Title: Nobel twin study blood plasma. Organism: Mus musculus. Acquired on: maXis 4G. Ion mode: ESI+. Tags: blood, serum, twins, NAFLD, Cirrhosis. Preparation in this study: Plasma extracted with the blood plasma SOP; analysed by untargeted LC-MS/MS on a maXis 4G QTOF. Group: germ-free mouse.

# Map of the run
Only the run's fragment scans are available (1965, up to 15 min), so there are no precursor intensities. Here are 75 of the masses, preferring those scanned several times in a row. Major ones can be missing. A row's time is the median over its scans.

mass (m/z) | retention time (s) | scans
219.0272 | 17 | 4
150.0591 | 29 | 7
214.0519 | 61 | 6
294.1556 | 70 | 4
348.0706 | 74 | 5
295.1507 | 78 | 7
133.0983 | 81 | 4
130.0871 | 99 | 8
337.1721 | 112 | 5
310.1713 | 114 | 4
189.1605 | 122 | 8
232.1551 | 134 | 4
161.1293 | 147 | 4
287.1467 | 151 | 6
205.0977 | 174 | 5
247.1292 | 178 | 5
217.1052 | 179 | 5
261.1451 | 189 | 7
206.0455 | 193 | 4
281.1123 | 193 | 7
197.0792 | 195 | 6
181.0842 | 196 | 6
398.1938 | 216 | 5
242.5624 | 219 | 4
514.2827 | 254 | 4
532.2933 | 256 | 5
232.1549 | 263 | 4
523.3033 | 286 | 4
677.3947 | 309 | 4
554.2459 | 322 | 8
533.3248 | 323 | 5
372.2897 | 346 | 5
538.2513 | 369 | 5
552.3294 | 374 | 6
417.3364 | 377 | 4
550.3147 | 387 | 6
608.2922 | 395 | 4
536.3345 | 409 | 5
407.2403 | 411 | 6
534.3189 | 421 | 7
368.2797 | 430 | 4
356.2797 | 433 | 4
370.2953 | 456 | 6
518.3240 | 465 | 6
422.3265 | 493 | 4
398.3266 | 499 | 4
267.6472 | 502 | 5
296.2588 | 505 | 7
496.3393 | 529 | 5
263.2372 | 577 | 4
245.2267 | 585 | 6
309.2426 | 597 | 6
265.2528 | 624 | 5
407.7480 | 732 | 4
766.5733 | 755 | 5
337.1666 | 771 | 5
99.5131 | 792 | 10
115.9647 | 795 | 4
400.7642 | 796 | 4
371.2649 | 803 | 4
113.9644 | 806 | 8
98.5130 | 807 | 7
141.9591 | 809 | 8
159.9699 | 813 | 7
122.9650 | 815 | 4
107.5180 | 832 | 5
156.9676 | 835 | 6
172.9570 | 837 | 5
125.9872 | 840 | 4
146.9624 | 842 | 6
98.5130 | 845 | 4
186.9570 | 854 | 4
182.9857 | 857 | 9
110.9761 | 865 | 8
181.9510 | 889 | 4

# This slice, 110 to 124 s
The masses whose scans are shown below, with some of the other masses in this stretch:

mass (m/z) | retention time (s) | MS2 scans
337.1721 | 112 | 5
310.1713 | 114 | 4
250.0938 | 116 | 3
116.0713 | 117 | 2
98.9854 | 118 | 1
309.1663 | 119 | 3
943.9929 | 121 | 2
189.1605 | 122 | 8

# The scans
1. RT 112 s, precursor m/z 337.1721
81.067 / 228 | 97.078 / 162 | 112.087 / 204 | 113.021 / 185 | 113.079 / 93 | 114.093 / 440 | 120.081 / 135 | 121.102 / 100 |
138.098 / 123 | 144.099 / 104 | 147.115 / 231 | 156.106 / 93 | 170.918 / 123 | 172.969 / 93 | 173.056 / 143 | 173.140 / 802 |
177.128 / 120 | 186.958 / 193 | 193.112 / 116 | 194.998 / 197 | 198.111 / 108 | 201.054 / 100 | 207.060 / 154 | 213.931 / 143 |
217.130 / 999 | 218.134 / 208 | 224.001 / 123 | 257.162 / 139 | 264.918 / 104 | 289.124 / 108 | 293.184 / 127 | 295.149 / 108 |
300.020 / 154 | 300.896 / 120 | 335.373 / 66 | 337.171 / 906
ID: Neutral losses: CO2 to 293.184. Fragments with one fitting formula: 173.056 C6H9N2O4+, 121.102 C9H13+, 120.081 C8H10N+, 112.087 C5H10N3+.

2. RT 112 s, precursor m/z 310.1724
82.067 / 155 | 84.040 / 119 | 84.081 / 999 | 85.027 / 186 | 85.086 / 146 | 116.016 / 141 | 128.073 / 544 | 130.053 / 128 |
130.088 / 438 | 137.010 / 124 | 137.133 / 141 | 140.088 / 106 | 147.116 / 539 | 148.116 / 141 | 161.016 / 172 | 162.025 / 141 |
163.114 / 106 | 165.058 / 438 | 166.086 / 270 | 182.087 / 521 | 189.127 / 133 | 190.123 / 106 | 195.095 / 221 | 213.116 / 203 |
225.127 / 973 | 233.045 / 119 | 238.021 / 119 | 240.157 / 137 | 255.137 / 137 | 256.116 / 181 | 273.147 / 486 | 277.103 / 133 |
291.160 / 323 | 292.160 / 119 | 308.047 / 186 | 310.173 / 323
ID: Fragments with one fitting formula: 84.081 C5H10N+. Often a marker: 84.081 (lysine or pipecolate immonium); isomers are possible.

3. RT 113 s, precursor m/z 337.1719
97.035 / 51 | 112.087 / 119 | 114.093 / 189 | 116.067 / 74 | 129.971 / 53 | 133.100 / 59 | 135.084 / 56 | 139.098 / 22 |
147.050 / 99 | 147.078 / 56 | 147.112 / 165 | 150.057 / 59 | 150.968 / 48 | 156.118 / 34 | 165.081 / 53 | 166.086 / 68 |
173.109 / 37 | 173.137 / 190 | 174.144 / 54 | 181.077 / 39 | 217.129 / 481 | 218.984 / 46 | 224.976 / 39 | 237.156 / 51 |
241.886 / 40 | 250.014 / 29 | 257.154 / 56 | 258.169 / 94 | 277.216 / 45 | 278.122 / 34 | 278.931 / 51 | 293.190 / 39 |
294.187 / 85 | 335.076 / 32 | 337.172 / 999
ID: Fragments with one fitting formula: 114.093 C6H12NO+, 112.087 C5H10N3+.

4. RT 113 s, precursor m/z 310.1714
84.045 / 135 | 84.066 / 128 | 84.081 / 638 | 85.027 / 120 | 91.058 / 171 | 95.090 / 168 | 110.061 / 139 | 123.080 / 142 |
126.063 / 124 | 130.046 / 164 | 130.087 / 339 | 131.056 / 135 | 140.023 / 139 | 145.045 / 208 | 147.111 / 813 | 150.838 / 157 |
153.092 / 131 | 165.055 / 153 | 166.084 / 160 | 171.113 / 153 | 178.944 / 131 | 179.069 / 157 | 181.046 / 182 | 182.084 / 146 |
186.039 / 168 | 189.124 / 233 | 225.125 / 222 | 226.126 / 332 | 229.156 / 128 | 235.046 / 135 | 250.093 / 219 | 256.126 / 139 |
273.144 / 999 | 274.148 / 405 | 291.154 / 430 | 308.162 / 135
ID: Fragments with one fitting formula: 130.087 C6H12NO2+, 110.061 C6H8NO+, 84.081 C5H10N+, 84.045 C4H6NO+. Often a marker: 84.081 (lysine or pipecolate immonium); isomers are possible.

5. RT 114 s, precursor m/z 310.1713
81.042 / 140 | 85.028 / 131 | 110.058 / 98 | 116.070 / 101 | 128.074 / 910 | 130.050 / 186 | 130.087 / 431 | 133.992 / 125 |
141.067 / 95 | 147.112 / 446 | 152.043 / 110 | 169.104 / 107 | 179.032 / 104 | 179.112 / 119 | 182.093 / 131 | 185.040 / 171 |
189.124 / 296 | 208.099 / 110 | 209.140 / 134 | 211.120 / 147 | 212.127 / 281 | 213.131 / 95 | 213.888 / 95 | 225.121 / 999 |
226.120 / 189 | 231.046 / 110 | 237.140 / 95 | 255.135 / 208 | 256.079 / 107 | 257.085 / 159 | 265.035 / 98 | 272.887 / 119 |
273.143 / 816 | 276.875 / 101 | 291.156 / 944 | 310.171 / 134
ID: Fragments with one fitting formula: 130.087 C6H12NO2+, 85.028 C4H5O2+.

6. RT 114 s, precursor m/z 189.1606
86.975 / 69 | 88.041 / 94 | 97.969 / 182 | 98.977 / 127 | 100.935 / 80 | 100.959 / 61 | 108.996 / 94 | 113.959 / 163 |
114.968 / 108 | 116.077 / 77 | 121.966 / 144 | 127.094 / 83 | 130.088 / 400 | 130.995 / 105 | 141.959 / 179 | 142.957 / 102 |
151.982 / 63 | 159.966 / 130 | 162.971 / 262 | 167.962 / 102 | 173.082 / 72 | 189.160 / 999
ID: Best ion formula, uncertain: C9H21N2O2+. A better scan would help confirm this. Some main peaks are unassigned, so the spectrum may be mixed.

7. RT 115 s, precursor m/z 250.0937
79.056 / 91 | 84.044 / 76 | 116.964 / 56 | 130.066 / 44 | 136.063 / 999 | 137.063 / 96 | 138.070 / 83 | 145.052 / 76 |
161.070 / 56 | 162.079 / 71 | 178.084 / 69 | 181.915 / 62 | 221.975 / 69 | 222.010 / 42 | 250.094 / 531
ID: C10H12N5O3+; most likely C10H11N5O3 as [M+H]+. No structure assigned. A better scan would help confirm this.

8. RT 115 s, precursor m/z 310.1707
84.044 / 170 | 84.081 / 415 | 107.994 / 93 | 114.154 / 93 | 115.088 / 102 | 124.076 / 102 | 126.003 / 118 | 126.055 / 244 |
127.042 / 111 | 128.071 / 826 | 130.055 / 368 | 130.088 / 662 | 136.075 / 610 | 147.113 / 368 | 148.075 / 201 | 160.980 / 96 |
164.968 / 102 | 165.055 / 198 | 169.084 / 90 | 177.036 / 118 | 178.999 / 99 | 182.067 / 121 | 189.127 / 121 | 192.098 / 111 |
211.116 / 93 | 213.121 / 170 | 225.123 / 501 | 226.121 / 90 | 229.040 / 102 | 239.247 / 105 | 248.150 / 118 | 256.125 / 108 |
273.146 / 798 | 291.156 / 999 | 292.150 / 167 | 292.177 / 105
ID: Fragments with one fitting formula: 115.088 C5H11N2O+, 84.081 C5H10N+, 84.044 C4H6NO+. Often a marker: 84.081 (lysine or pipecolate immonium), 84.044 (glutamate or glutamine fragment); isomers are possible.

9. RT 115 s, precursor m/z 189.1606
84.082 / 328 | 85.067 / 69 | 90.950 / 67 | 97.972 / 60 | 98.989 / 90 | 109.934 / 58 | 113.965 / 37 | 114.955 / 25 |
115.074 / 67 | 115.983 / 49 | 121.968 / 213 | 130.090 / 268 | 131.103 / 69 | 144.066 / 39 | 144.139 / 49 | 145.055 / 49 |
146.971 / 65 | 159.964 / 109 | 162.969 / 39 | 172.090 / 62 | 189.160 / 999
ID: Best ion formula, uncertain: C9H21N2O2+. A better scan would help confirm this.

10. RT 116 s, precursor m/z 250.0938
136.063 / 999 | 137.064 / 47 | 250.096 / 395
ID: C10H12N5O3+; most likely C10H11N5O3 as [M+H]+. No structure assigned. A better scan would help confirm this.

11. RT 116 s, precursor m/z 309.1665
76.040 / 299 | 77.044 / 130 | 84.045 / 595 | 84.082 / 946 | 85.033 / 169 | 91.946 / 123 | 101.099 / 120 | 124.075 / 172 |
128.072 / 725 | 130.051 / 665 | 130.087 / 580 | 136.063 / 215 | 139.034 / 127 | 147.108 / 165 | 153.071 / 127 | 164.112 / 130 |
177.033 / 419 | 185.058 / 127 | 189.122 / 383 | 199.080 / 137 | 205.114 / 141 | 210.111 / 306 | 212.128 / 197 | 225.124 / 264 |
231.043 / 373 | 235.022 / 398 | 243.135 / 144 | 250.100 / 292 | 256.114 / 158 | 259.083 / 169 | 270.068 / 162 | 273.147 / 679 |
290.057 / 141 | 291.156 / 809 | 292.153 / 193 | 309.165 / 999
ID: Tentatively fructosyl-lysine, NC(CCCCNCC(=O)C(O)C(O)C(O)CO)C(=O)O (C12H24N2O7, [M+H]+).
Structure candidates for C12H24N2O7 [M+H]+, most likely first:
  fructosyl-lysine, NC(CCCCNCC(=O)C(O)C(O)C(O)CO)C(=O)O: 0.56
  not listed: 0.44

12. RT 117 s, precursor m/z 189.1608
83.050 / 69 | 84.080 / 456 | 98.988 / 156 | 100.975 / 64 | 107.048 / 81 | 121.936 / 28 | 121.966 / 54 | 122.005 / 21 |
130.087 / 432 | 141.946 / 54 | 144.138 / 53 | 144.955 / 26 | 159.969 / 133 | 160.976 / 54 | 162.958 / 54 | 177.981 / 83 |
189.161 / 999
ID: Best ion formula, uncertain: C9H21N2O2+. A better scan would help confirm this.

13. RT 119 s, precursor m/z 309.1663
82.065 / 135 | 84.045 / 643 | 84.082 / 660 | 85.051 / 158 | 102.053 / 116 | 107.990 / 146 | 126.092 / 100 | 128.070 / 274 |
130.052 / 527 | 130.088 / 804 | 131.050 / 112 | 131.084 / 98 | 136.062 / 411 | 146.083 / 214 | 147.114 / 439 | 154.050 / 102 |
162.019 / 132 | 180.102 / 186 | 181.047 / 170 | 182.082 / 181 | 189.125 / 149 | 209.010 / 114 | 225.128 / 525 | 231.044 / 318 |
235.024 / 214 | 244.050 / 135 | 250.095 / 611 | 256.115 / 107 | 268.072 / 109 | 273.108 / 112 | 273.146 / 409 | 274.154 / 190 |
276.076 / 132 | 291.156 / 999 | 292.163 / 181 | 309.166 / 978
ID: Tentatively fructosyl-lysine, NC(CCCCNCC(=O)C(O)C(O)C(O)CO)C(=O)O (C12H24N2O7, [M+H]+). Likely class: Carboxylic acids and derivatives.
Structure candidates for C12H24N2O7 [M+H]+, most likely first:
  fructosyl-lysine, NC(CCCCNCC(=O)C(O)C(O)C(O)CO)C(=O)O: 0.56
  e-Fructoselysine, NC(CCCCNCC1(O)OC(CO)C(O)C1O)C(=O)O: 0.05
  NC(CCCCNCC1(O)OCC(O)C(O)C1O)C(=O)O: 0.04
  not listed: 0.35

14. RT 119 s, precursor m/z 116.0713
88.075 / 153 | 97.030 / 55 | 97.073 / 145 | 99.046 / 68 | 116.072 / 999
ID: Best ion formula, uncertain: C5H10NO2+. Possibly formed in the source.

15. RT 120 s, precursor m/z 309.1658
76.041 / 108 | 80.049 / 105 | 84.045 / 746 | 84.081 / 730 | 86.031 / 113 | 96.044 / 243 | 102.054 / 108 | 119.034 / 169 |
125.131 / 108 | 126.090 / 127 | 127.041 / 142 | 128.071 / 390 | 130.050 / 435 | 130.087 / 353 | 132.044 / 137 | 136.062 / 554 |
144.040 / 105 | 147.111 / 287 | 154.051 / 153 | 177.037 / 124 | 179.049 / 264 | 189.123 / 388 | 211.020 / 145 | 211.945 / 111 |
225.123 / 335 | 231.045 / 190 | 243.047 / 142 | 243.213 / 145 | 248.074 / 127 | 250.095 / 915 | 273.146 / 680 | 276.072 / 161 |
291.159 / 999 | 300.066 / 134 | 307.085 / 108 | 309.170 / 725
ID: Neutral losses: 2 H2O to 273.146. Fragments with one fitting formula: 130.087 C6H12NO2+, 130.050 C5H8NO3+, 128.071 C6H10NO2+, 84.081 C5H10N+, 84.045 C4H6NO+. Often a marker: 84.081 (lysine or pipecolate immonium), 84.045 (glutamate or glutamine fragment); isomers are possible.

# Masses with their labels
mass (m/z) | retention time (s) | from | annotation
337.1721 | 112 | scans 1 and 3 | unassigned
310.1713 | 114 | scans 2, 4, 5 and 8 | unassigned
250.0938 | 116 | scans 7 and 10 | probably C10H11N5O3 [M+H]+
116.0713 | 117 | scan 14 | tentatively C5H10NO2+
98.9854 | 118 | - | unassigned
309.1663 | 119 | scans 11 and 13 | tentatively fructosyl-lysine, C12H24N2O7 [M+H]+
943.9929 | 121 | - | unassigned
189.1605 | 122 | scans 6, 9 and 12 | tentatively C9H21N2O2+ (the spectrum may be mixed)